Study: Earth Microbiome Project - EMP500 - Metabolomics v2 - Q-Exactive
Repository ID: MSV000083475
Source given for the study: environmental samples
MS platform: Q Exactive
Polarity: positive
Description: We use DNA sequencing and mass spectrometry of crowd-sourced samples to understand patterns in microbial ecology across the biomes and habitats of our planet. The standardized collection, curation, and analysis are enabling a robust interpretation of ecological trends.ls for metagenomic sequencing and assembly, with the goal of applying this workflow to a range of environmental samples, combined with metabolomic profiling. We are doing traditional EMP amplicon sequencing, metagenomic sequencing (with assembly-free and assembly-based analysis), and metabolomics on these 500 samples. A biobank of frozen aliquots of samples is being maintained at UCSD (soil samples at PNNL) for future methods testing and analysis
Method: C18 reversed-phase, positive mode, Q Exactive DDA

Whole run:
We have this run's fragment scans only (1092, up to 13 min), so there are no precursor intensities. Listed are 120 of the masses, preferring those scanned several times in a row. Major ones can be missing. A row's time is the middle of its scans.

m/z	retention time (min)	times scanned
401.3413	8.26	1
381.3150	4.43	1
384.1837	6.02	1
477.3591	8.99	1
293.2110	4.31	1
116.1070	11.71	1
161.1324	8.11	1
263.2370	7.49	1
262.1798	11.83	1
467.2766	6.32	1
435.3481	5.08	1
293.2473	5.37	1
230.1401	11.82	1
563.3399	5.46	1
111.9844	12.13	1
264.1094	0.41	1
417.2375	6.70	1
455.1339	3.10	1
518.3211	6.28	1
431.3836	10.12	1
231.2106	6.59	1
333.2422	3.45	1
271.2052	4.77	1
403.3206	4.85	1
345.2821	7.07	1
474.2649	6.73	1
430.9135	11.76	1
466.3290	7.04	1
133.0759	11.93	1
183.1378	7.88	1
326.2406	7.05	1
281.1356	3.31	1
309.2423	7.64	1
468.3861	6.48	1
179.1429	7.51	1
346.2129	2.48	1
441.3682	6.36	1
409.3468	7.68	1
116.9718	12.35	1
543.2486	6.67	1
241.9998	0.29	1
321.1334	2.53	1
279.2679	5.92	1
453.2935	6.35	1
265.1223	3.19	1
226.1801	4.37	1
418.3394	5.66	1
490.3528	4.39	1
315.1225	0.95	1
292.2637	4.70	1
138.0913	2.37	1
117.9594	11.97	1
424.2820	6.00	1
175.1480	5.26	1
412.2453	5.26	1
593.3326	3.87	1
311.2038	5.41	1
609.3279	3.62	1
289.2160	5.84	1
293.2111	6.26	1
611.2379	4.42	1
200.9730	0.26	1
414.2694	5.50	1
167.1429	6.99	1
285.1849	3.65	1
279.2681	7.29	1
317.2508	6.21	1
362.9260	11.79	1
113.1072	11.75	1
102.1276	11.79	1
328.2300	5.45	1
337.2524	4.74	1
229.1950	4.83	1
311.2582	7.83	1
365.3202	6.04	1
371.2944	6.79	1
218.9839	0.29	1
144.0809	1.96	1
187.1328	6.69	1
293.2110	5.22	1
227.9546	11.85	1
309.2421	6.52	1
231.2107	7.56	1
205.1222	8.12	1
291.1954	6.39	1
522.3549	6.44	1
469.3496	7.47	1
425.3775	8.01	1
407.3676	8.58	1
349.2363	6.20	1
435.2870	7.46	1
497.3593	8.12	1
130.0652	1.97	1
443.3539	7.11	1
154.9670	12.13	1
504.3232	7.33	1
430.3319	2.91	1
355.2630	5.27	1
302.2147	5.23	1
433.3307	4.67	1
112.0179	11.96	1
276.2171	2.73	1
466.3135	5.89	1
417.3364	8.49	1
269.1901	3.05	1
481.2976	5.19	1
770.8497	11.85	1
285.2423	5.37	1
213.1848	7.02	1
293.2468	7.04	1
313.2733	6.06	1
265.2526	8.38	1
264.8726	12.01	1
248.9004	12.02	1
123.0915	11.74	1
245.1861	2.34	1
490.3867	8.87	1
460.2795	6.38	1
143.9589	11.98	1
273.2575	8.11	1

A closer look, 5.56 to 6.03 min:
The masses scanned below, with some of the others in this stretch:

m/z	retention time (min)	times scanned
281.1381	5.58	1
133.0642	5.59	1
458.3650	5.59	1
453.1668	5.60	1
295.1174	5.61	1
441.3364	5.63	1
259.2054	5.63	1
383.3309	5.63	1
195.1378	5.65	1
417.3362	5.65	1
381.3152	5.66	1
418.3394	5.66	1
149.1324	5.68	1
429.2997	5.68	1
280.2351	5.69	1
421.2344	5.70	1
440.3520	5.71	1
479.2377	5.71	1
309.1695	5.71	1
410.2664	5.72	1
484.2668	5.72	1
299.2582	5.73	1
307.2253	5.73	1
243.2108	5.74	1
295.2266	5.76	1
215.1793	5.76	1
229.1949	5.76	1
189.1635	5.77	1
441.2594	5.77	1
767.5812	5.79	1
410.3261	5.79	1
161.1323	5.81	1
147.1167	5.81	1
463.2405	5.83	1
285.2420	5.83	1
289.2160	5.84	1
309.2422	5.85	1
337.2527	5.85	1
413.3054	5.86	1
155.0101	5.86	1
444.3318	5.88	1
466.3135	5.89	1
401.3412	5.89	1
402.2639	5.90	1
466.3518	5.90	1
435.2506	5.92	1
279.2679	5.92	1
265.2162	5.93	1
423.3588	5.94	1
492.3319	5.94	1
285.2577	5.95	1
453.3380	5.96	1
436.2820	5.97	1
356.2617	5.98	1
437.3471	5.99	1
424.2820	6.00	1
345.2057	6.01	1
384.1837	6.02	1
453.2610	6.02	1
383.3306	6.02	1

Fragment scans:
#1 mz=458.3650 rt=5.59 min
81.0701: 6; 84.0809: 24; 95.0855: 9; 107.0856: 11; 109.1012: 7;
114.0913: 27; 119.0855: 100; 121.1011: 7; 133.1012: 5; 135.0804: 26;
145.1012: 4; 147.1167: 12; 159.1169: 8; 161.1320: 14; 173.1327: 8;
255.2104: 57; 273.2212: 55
By mass alone: 173.1327 C13H17+, 161.1320 C12H17+, 159.1169 C12H15+, 147.1167 C11H15+, 135.0804 C9H11O+, 119.0855 C9H11+, 114.0913 C6H12NO+, 109.1012 C8H13+, 107.0856 C8H11+, 95.0855 C7H11+, 84.0809 C5H10N+, 81.0701 C6H9+. Commonly read as 84.0809 (lysine or pipecolate immonium), though other structures fit. Formula candidates: C26H52NO3S+, score 0.09.

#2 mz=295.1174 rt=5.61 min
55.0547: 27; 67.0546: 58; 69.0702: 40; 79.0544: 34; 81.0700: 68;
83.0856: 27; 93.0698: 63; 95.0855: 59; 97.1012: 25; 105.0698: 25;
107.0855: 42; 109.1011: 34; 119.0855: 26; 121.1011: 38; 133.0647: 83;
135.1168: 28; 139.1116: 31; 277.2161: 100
Tentative composition C15H19O6+. Confidence 0.50.
Assigned peaks:
  m/z 55.0547 C4H7+
  m/z 67.0546 C5H7+
  m/z 69.0702 C5H9+
  m/z 79.0544 C6H7+
  m/z 81.0700 C6H9+
  m/z 83.0856 C6H11+
  m/z 93.0698 C7H9+
  m/z 95.0855 C7H11+
  m/z 97.1012 C7H13+
  m/z 105.0698 C8H9+
  m/z 107.0855 C8H11+
  m/z 109.1011 C8H13+
  m/z 119.0855 C9H11+
  m/z 133.0647 C9H9O+
  m/z 139.1116 C9H15O+

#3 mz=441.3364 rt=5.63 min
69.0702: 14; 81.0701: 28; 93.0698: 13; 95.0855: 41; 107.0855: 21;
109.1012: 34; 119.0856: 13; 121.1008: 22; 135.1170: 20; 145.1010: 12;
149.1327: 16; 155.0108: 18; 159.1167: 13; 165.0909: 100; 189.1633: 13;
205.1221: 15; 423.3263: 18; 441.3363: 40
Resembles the [M+H-H2O]+ spectrum of 24-oxocholesterol (LMST01010133) (CC(C)C(=O)CCC(C)C1CCC2C3CC=C4CC(O)CCC4(C)C3CCC12C, m/z 383.3308); the precursor differs by +C2H2O2. Ion formula C29H45O3+. The formula is firmer than the structure.
Assigned peaks:
  m/z 69.0702 C5H9+
  m/z 81.0701 C6H9+
  m/z 93.0698 C7H9+
  m/z 95.0855 C7H11+
  m/z 107.0855 C8H11+
  m/z 109.1012 C8H13+
  m/z 119.0856 C9H11+
  m/z 145.1010 C11H13+
  m/z 149.1327 C11H17+
  m/z 159.1167 C12H15+
  m/z 165.0909 C10H13O2+
  m/z 189.1633 C14H21+
  m/z 205.1221 C13H17O2+
  m/z 423.3263 C29H43O2+ (H2O lost)
  m/z 441.3363 precursor

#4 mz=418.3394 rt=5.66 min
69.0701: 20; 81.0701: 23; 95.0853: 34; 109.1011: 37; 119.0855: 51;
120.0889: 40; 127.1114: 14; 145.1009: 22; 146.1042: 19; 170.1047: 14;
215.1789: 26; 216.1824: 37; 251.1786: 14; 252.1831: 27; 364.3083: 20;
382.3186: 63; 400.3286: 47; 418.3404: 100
Ion formula C27H45O3+; adduct and structure open. What was isolated is the M+1 isotope of that ion.

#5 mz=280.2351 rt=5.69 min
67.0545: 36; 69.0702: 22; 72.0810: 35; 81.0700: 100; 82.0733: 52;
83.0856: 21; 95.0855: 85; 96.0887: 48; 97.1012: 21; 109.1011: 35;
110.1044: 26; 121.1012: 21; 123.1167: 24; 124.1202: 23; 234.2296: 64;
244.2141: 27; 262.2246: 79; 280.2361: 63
Ion formula C18H31O2+; adduct and structure open. What was isolated is the M+1 isotope of that ion.

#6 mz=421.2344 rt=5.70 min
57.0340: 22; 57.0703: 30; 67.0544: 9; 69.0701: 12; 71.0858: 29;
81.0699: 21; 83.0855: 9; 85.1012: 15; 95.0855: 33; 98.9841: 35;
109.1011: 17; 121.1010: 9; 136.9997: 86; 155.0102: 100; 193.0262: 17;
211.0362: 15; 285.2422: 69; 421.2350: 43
Probably LPG 14:0, C20H41O9P, as [M+H-2H2O]+. Confidence 0.74.
Assigned peaks:
  m/z 57.0340 C3H5O+
  m/z 57.0703 C4H9+
  m/z 67.0544 C5H7+
  m/z 69.0701 C5H9+
  m/z 71.0858 C5H11+
  m/z 81.0699 C6H9+
  m/z 83.0855 C6H11+
  m/z 85.1012 C6H13+
  m/z 95.0855 C7H11+
  m/z 98.9841 H4O4P+
  m/z 109.1011 C8H13+
  m/z 136.9997 C3H6O4P+
  m/z 155.0102 C3H8O5P+
  m/z 193.0262 C6H10O5P+
  m/z 211.0362 C6H12O6P+
  m/z 285.2422 C17H33O3+
  m/z 421.2350 precursor

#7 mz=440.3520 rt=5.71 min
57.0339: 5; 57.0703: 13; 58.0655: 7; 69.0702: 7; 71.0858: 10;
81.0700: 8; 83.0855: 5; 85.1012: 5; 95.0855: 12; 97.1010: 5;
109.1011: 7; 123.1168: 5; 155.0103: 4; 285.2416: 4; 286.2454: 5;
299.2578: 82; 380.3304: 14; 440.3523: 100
Tentative composition C29H46NO2+. This ion alone may not settle the call.

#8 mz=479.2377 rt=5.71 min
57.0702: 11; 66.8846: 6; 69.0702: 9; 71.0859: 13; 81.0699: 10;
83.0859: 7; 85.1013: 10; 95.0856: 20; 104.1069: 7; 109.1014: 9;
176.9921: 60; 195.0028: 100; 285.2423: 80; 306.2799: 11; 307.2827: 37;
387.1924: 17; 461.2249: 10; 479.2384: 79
Tentatively the lipid LPG 14:0 (C20H41O9P, [M+Na]+). Confidence 0.77.
Assigned peaks:
  m/z 57.0702 C4H9+
  m/z 69.0702 C5H9+
  m/z 71.0859 C5H11+
  m/z 81.0699 C6H9+
  m/z 83.0859 C6H11+
  m/z 85.1013 C6H13+
  m/z 95.0856 C7H11+
  m/z 109.1014 C8H13+
  m/z 176.9921 C3H7NaO5P+
  m/z 195.0028 C3H9NaO6P+
  m/z 285.2423 C17H33O3+
  m/z 387.1924 C19H32O6P+
  m/z 479.2384 precursor

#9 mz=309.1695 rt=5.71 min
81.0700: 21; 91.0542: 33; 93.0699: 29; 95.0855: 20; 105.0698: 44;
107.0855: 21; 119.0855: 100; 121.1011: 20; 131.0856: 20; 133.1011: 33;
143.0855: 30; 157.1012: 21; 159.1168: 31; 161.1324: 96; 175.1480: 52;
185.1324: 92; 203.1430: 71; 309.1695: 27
Ion formula C17H25O5+; adduct and structure open. Confidence 0.99.
Assigned peaks:
  m/z 81.0700 C6H9+
  m/z 91.0542 C7H7+
  m/z 93.0699 C7H9+
  m/z 95.0855 C7H11+
  m/z 105.0698 C8H9+
  m/z 107.0855 C8H11+
  m/z 119.0855 C9H11+
  m/z 131.0856 C10H11+
  m/z 133.1011 C10H13+
  m/z 143.0855 C11H11+
  m/z 157.1012 C12H13+
  m/z 159.1168 C12H15+
  m/z 161.1324 C12H17+
  m/z 175.1480 C13H19+
  m/z 185.1324 C14H17+
  m/z 203.1430 C14H19O+
  m/z 309.1695 precursor

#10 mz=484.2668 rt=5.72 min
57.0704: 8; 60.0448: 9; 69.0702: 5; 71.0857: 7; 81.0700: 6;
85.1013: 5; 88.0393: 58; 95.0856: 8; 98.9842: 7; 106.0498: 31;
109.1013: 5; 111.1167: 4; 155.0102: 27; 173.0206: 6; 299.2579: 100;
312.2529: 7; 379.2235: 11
Tentatively the lipid LPS 15:0 (C21H42NO9P, [M+H]+). Confidence 0.60.
Assigned peaks:
  m/z 57.0704 C4H9+
  m/z 60.0448 C2H6NO+
  m/z 69.0702 C5H9+
  m/z 71.0857 C5H11+
  m/z 81.0700 C6H9+
  m/z 85.1013 C6H13+
  m/z 88.0393 C3H6NO2+
  m/z 95.0856 C7H11+
  m/z 98.9842 H4O4P+
  m/z 106.0498 C3H8NO3+
  m/z 109.1013 C8H13+
  m/z 111.1167 C8H15+
  m/z 155.0102 C3H8O5P+
  m/z 173.0206 C3H10O6P+
  m/z 299.2579 C18H35O3+
  m/z 312.2529 C18H34NO3+
  m/z 379.2235 C18H36O6P+

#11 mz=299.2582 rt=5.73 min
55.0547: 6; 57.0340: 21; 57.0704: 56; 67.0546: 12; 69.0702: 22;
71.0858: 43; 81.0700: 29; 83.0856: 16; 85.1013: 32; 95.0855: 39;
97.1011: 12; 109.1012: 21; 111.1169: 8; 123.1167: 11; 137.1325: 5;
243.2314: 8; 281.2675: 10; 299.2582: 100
Probably MG 15:0, C18H36O4, as [M+H-H2O]+. Confidence 0.81.
Assigned peaks:
  m/z 55.0547 C4H7+
  m/z 57.0340 C3H5O+
  m/z 57.0704 C4H9+
  m/z 67.0546 C5H7+
  m/z 69.0702 C5H9+
  m/z 71.0858 C5H11+
  m/z 81.0700 C6H9+
  m/z 83.0856 C6H11+
  m/z 85.1013 C6H13+
  m/z 95.0855 C7H11+
  m/z 97.1011 C7H13+
  m/z 109.1012 C8H13+
  m/z 111.1169 C8H15+
  m/z 123.1167 C9H15+
  m/z 137.1325 C10H17+
  m/z 243.2314 C15H31O2+ (C3H4O lost)
  m/z 299.2582 precursor

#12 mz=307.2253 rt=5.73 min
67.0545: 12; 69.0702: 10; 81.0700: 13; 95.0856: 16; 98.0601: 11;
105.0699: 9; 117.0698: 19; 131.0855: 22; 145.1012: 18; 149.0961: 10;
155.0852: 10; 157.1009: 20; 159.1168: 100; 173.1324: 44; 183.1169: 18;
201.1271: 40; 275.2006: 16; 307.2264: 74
By mass alone: 173.1324 C13H17+, 159.1168 C12H15+, 149.0961 C10H13O+, 145.1012 C11H13+, 131.0855 C10H11+, 117.0698 C9H9+, 105.0699 C8H9+, 98.0601 C5H8NO+, 95.0856 C7H11+, 81.0700 C6H9+, 69.0702 C5H9+, 67.0545 C5H7+.

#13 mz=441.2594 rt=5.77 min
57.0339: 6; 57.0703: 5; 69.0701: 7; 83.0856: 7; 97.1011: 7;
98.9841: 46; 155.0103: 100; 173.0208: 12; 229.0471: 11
Tentatively the lipid LPG O-14:1 (C20H41O8P, [M+H]+). Confidence 0.64.
Assigned peaks:
  m/z 57.0339 C3H5O+
  m/z 57.0703 C4H9+
  m/z 69.0701 C5H9+
  m/z 83.0856 C6H11+
  m/z 97.1011 C7H13+
  m/z 98.9841 H4O4P+
  m/z 155.0103 C3H8O5P+
  m/z 173.0208 C3H10O6P+
  m/z 229.0471 C6H14O7P+

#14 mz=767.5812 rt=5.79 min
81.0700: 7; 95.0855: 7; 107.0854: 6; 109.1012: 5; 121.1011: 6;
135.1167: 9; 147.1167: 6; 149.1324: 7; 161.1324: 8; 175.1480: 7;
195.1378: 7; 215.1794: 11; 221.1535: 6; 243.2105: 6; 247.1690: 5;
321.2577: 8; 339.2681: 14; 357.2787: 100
Tentatively CC(CCC(=O)OC1CCC2(C)C(CCC3C2CC(O)C2(C)C(C(C)CCC(=O)O)CCC32)C1)C1CCC2C3CCC4CC(O)CCC4(C)C3CC(O)C12C or a related isomer (C48H78O7, [M+H]+). Confidence 0.51.
Assigned peaks:
  m/z 81.0700 C6H9+
  m/z 95.0855 C7H11+
  m/z 107.0854 C8H11+
  m/z 109.1012 C8H13+
  m/z 147.1167 C11H15+
  m/z 149.1324 C11H17+
  m/z 161.1324 C12H17+
  m/z 175.1480 C13H19+
  m/z 195.1378 C12H19O2+
  m/z 215.1794 C16H23+
  m/z 221.1535 C14H21O2+
  m/z 243.2105 C18H27+
  m/z 247.1690 C16H23O2+
  m/z 321.2577 C24H33+
  m/z 339.2681 C24H35O+
  m/z 357.2787 C24H37O2+

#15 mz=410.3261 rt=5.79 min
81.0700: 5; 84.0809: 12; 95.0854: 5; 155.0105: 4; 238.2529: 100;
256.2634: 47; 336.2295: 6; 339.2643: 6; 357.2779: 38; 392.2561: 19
Tentative composition C24H44NO4+. Confidence 0.63.
Assigned peaks:
  m/z 81.0700 C6H9+
  m/z 95.0854 C7H11+
  m/z 238.2529 C16H32N+
  m/z 256.2634 C16H34NO+
  m/z 357.2779 C24H37O2+ (2 H2O + NH3 lost)

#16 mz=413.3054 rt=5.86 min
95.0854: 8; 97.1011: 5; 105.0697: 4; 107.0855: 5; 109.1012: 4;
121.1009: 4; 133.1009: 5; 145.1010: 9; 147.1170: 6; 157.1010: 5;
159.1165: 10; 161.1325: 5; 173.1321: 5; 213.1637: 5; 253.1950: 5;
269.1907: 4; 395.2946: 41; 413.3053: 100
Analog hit: Latimerol | CC(CCCC(CO)CO)C1CCC2C3C(O)CC4CC(O)CCC4(C)C3CC(O)C12C | [M+H-2H2O]+ | delta -4.0313 | -H4. That gives C27H41O3+. The link is tentative.
Assigned peaks:
  m/z 95.0854 C7H11+
  m/z 105.0697 C8H9+
  m/z 107.0855 C8H11+
  m/z 109.1012 C8H13+
  m/z 133.1009 C10H13+
  m/z 145.1010 C11H13+
  m/z 147.1170 C11H15+
  m/z 157.1010 C12H13+
  m/z 159.1165 C12H15+
  m/z 161.1325 C12H17+
  m/z 173.1321 C13H17+
  m/z 213.1637 C16H21+
  m/z 253.1950 C19H25+
  m/z 269.1907 C19H25O+
  m/z 395.2946 C27H39O2+ (H2O lost)
  m/z 413.3053 precursor

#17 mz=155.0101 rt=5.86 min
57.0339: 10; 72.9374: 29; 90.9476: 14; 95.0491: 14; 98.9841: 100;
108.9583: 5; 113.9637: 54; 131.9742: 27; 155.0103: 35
Ion formula C3H8O5P+; adduct and structure open.

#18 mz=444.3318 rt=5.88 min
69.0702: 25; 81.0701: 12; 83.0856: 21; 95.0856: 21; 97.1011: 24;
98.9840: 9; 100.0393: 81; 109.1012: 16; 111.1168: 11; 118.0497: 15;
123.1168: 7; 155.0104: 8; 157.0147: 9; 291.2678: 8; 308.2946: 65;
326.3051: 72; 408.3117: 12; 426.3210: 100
Likely formula C24H45NO6 ([M+H]+, ion C24H46NO6+). Confidence 0.92.
Structure candidates for C24H45NO6 [M+H]+, most likely first:
  CC(NC(=O)CCC(=O)O)C(O)CCCCCCCCCCCCCCCCC(=O)O (in silico): 7%
  none of these: 93%
Assigned peaks:
  m/z 69.0702 C5H9+
  m/z 81.0701 C6H9+
  m/z 83.0856 C6H11+
  m/z 95.0856 C7H11+
  m/z 97.1011 C7H13+
  m/z 100.0393 C4H6NO2+
  m/z 109.1012 C8H13+
  m/z 111.1168 C8H15+
  m/z 118.0497 C4H8NO3+
  m/z 123.1168 C9H15+
  m/z 291.2678 C20H35O+
  m/z 308.2946 C20H38NO+
  m/z 326.3051 C20H40NO2+
  m/z 408.3117 C24H42NO4+ (2 H2O lost)
  m/z 426.3210 C24H44NO5+ (H2O lost)

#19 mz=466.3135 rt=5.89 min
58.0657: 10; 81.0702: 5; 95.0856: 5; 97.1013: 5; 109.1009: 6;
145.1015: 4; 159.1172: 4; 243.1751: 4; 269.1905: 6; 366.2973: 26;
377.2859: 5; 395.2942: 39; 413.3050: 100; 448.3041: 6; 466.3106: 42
Elutes with scan 18, and the two masses fit one molecule, C24H45NO6, as [M+H]+ there and [M+Na]+ here. That would make the ion C24H45NNaO6+.

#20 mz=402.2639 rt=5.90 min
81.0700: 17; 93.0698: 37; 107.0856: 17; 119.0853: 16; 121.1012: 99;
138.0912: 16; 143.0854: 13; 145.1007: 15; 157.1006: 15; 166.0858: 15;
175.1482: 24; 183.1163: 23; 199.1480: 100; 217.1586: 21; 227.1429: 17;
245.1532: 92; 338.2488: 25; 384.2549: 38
[M+H]+ of C24H35NO4; best candidate, uncertain: Aspochalasin M, CC1=CC2C=C(C)C(C)C3C(CC(C)C)NC(=O)C23C(=O)CCC(O)C(=O)CC1. Confidence 0.51.
Structure candidates for C24H35NO4 [M+H]+, most likely first:
  Aspochalasin M, CC1=CC2C=C(C)C(C)C3C(CC(C)C)NC(=O)C23C(=O)CCC(O)C(=O)CC1: 51%
  Aspochalasin S, CC1=CC2C=C(C)C(C)C3C(CC(C)C)NC(=O)C23C(=O)CC(O)C(=O)CCC1: 6%
  Aspochalasin J, CC1=CC2C=C(C)C(C)C3C(CC(C)C)NC(=O)C23OC(=O)C=CC(O)CCC1: 5%
  none of these: 38%
Assigned peaks:
  m/z 81.0700 C6H9+
  m/z 93.0698 C7H9+
  m/z 107.0856 C8H11+
  m/z 119.0853 C9H11+
  m/z 138.0912 C8H12NO+
  m/z 143.0854 C11H11+
  m/z 145.1007 C11H13+
  m/z 157.1006 C12H13+
  m/z 166.0858 C9H12NO2+
  m/z 175.1482 C13H19+
  m/z 183.1163 C14H15+
  m/z 199.1480 C15H19+
  m/z 217.1586 C15H21O+
  m/z 227.1429 C16H19O+
  m/z 245.1532 C16H21O2+
  m/z 338.2488 C23H32NO+ (CH2O2 + H2O lost)

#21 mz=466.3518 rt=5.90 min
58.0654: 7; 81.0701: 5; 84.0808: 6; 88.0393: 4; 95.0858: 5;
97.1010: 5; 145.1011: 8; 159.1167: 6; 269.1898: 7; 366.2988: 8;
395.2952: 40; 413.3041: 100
Likely formula C27H44O5 ([M+NH4]+, ion C27H48NO5+). Confidence 0.90. Class: Steroids and steroid derivatives.
Structure candidates for C27H44O5 [M+NH4]+, most likely first:
  7beta,12alpha-Dihydroxy-3-oxo-5beta-cholestan-26-oic acid, CC(CCCC(C)C1CCC2C3C(O)CC4CC(=O)CCC4(C)C3CC(O)C12C)C(=O)O: 13%
  none of these: 87%
Assigned peaks:
  m/z 81.0701 C6H9+
  m/z 95.0858 C7H11+
  m/z 97.1010 C7H13+
  m/z 145.1011 C11H13+
  m/z 159.1167 C12H15+
  m/z 395.2952 C27H39O2+
  m/z 413.3041 C27H41O3+ (2 H2O + NH3 lost)

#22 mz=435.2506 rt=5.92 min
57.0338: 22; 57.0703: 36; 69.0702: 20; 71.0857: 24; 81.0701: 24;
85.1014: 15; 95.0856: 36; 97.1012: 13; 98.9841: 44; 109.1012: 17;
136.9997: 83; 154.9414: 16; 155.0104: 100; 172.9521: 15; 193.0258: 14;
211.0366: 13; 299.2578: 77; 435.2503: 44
Tentatively the lipid LPG 15:0 (C21H43O9P, [M+H-2H2O]+). Confidence 0.63.
Assigned peaks:
  m/z 57.0338 C3H5O+
  m/z 57.0703 C4H9+
  m/z 69.0702 C5H9+
  m/z 71.0857 C5H11+
  m/z 81.0701 C6H9+
  m/z 85.1014 C6H13+
  m/z 95.0856 C7H11+
  m/z 97.1012 C7H13+
  m/z 98.9841 H4O4P+
  m/z 109.1012 C8H13+
  m/z 136.9997 C3H6O4P+
  m/z 155.0104 C3H8O5P+
  m/z 193.0258 C6H10O5P+
  m/z 211.0366 C6H12O6P+
  m/z 299.2578 C18H35O3+
  m/z 435.2503 precursor

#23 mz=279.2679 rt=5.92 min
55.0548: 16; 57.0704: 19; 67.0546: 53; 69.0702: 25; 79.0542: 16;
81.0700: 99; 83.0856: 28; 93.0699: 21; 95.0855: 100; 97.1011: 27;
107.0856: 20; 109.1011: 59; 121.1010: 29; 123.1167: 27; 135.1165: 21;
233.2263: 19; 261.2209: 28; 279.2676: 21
Ion formula C19H35O+; adduct and structure open. Confidence 1.00.
Assigned peaks:
  m/z 55.0548 C4H7+
  m/z 57.0704 C4H9+
  m/z 67.0546 C5H7+
  m/z 69.0702 C5H9+
  m/z 79.0542 C6H7+
  m/z 81.0700 C6H9+
  m/z 83.0856 C6H11+
  m/z 93.0699 C7H9+
  m/z 95.0855 C7H11+
  m/z 97.1011 C7H13+
  m/z 107.0856 C8H11+
  m/z 109.1011 C8H13+
  m/z 123.1167 C9H15+
  m/z 233.2263 C17H29+ (C2H6O lost)
  m/z 279.2676 precursor

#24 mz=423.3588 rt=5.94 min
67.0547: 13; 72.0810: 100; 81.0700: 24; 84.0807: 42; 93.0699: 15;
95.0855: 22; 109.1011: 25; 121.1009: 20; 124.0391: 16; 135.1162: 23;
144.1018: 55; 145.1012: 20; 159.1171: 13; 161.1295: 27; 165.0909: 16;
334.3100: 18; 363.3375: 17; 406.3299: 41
Losses from the precursor: C2H4O2 to 363.3375. Formula candidates: C25H47N2O3+, score 0.81. The first would be C25H46N2O3 as [M+H]+. Assuming C25H47N2O3+: fragments: 363.3375 C23H43N2O+, 334.3100 C22H40NO+, 165.0909 C10H13O2+, 159.1171 C12H15+, 145.1012 C11H13+, 144.1018 C7H14NO2+, 124.0391 C6H6NO2+, 109.1011 C8H13+, 95.0855 C7H11+, 93.0699 C7H9+, 84.0807 C5H10N+, 81.0700 C6H9+, 72.0810 C4H10N+, 67.0547 C5H7+. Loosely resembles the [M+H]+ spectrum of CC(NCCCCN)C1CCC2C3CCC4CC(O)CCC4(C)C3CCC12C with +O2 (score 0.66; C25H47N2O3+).

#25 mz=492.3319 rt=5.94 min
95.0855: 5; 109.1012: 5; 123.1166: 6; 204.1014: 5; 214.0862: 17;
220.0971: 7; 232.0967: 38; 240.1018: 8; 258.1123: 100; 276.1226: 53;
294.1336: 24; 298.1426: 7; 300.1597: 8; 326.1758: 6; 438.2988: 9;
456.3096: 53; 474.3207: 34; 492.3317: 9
[M+H]+ of C28H45NO6; best candidate, uncertain: Mortieridinone, CCC(C)CC(C)C=C(C)C1OC(c2c(O)c(C3(O)CCC(O)CC3O)cn(C)c2=O)CCC1C. Confidence 0.69.
Structure candidates for C28H45NO6 [M+H]+, most likely first:
  Mortieridinone, CCC(C)CC(C)C=C(C)C1OC(c2c(O)c(C3(O)CCC(O)CC3O)cn(C)c2=O)CCC1C: 69%
  none of these: 31%
Assigned peaks:
  m/z 95.0855 C7H11+
  m/z 109.1012 C8H13+
  m/z 123.1166 C9H15+
  m/z 204.1014 C12H14NO2+
  m/z 214.0862 C13H12NO2+
  m/z 220.0971 C12H14NO3+
  m/z 232.0967 C13H14NO3+
  m/z 240.1018 C15H14NO2+
  m/z 258.1123 C15H16NO3+
  m/z 276.1226 C15H18NO4+
  m/z 294.1336 C15H20NO5+
  m/z 438.2988 C28H40NO3+ (3 H2O lost)
  m/z 456.3096 C28H42NO4+ (2 H2O lost)
  m/z 474.3207 C28H44NO5+ (H2O lost)
  m/z 492.3317 precursor

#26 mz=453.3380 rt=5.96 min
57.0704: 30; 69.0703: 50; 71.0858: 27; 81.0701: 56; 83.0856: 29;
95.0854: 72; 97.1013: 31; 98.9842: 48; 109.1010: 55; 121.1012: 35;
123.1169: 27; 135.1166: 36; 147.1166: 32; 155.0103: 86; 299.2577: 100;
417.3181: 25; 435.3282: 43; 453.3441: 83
Losses from the precursor: H2O to 435.3282, 2 H2O to 417.3181. By mass alone: 147.1166 C11H15+, 123.1169 C9H15+, 109.1010 C8H13+, 97.1013 C7H13+, 95.0854 C7H11+, 83.0856 C6H11+, 81.0701 C6H9+, 71.0858 C5H11+, 69.0703 C5H9+.

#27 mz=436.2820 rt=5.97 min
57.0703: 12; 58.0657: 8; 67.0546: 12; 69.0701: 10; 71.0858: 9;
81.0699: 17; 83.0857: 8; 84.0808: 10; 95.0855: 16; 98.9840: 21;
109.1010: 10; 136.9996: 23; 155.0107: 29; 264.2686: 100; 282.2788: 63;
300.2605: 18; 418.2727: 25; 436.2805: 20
Probably LPE O-16:2, C21H42NO6P, as [M+H]+. Confidence 0.72.
Assigned peaks:
  m/z 57.0703 C4H9+
  m/z 58.0657 C3H8N+
  m/z 67.0546 C5H7+
  m/z 69.0701 C5H9+
  m/z 71.0858 C5H11+
  m/z 81.0699 C6H9+
  m/z 83.0857 C6H11+
  m/z 84.0808 C5H10N+
  m/z 95.0855 C7H11+
  m/z 98.9840 H4O4P+
  m/z 109.1010 C8H13+
  m/z 136.9996 C3H6O4P+
  m/z 155.0107 C3H8O5P+
  m/z 264.2686 C18H34N+
  m/z 282.2788 C18H36NO+
  m/z 418.2727 C21H41NO5P+ (H2O lost)
  m/z 436.2805 precursor

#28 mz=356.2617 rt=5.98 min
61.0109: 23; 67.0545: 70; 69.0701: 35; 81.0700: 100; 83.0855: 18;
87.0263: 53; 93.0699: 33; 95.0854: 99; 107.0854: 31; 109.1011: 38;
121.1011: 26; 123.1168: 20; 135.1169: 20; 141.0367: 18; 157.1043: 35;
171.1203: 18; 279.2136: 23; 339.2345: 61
Ion C20H38NO2S+; neutral C20H37NO2S, RDBE 3; structure open.
Assigned peaks:
  m/z 61.0109 C2H5S+
  m/z 67.0545 C5H7+
  m/z 69.0701 C5H9+
  m/z 81.0700 C6H9+
  m/z 83.0855 C6H11+
  m/z 87.0263 C4H7S+
  m/z 93.0699 C7H9+
  m/z 95.0854 C7H11+
  m/z 107.0854 C8H11+
  m/z 109.1011 C8H13+
  m/z 123.1168 C9H15+
  m/z 141.0367 C7H9OS+
  m/z 157.1043 C9H17S+
  m/z 171.1203 C10H19S+
  m/z 279.2136 C18H31S+ (C2H7NO2 lost)
  m/z 339.2345 C20H35O2S+ (NH3 lost)

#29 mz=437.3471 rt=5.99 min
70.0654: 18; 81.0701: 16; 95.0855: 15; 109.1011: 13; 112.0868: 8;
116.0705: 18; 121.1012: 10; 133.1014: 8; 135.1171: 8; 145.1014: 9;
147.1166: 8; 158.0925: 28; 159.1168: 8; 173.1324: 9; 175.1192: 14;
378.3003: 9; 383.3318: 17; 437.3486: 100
Level 3: C24H44N4O3 | [M+H]+ | FA 18:2 amide of arginine or isomer.
Assigned peaks:
  m/z 70.0654 C4H8N+
  m/z 81.0701 C6H9+
  m/z 95.0855 C7H11+
  m/z 109.1011 C8H13+
  m/z 112.0868 C5H10N3+
  m/z 116.0705 C5H10NO2+
  m/z 133.1014 C10H13+
  m/z 145.1014 C11H13+
  m/z 147.1166 C11H15+
  m/z 158.0925 C6H12N3O2+
  m/z 159.1168 C12H15+
  m/z 173.1324 C13H17+
  m/z 175.1192 C6H15N4O2+
  m/z 378.3003 C23H40NO3+ (CH5N3 lost)
  m/z 437.3486 precursor

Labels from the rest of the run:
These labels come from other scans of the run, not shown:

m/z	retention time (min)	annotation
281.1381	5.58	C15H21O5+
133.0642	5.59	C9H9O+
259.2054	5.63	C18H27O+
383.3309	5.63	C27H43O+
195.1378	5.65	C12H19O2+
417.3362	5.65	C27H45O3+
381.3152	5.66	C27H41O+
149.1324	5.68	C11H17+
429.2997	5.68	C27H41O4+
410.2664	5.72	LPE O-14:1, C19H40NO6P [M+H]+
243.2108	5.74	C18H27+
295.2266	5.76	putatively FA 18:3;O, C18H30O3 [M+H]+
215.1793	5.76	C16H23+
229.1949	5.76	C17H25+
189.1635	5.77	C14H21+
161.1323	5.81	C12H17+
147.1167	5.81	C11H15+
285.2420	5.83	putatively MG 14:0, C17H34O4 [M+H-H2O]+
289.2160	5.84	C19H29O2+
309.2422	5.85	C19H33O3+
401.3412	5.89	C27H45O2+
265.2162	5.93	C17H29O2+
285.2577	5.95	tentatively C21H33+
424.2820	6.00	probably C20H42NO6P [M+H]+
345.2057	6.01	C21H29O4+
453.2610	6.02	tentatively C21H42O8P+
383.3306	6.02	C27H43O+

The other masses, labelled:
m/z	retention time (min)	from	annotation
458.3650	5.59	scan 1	unlabelled
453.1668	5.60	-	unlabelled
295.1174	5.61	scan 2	tentatively C15H19O6+
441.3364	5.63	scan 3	C29H45O3+
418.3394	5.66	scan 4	perhaps an isotope peak of C27H45O3+
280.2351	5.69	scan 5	perhaps an isotope peak of C18H31O2+
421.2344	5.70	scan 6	likely LPG 14:0, C20H41O9P [M+H-2H2O]+
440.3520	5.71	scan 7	tentatively C29H46NO2+
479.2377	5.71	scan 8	tentatively LPG 14:0, C20H41O9P [M+Na]+
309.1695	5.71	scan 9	C17H25O5+
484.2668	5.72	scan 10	tentatively LPS 15:0, C21H42NO9P [M+H]+
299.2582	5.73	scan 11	likely MG 15:0, C18H36O4 [M+H-H2O]+
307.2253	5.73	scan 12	unlabelled
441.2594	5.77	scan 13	tentatively LPG O-14:1, C20H41O8P [M+H]+
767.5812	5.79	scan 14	tentatively CC(CCC(=O)OC1CCC2(C)C(CCC3C2CC(O)C2(C)C(C(C)CCC(=O)O)CCC32)C1)C1CCC2C3CCC4CC(O)CCC4(C)C3CC(O)C12C or an isomer, C48H78O7 [M+H]+
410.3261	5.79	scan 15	tentatively C24H44NO4+
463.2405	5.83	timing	probably [M+Na]+ of the molecule that gives 441.2594 (tentatively LPG O-14:1)
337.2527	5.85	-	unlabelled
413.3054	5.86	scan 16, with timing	probably [M+H-2H2O]+ of the molecule that gives 466.3518 (C27H44O5)
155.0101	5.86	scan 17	probably C3H8O5P+
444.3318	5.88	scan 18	probably C24H45NO6 [M+H]+
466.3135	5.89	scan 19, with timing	probably [M+Na]+ of the molecule that gives 444.3318 (C24H45NO6)
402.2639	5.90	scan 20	tentatively Aspochalasin M, C24H35NO4 [M+H]+
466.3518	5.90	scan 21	probably C27H44O5 [M+NH4]+
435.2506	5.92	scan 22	tentatively LPG 15:0, C21H43O9P [M+H-2H2O]+
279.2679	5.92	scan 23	C19H35O+
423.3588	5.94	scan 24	unlabelled
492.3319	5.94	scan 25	tentatively Mortieridinone, C28H45NO6 [M+H]+
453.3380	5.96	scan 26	unlabelled
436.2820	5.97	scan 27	likely LPE O-16:2, C21H42NO6P [M+H]+
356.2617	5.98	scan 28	C20H38NO2S+
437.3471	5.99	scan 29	tentatively FA 18:2 amide of arginine or an isomer, C24H44N4O3 [M+H]+
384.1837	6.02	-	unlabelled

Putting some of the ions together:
- At 5.77 min, 2 masses probably come from one molecule, tentatively LPG O-14:1 (C20H41O8P): 441.2594 [M+H]+ and 463.2405 [M+Na]+.
- At 5.88 min, 2 masses probably come from one molecule, C24H45NO6: 444.3318 [M+H]+ and 466.3135 [M+Na]+.
- At 5.90 min, 2 masses probably come from one molecule, C27H44O5: 466.3518 [M+NH4]+ and 413.3054 [M+H-2H2O]+.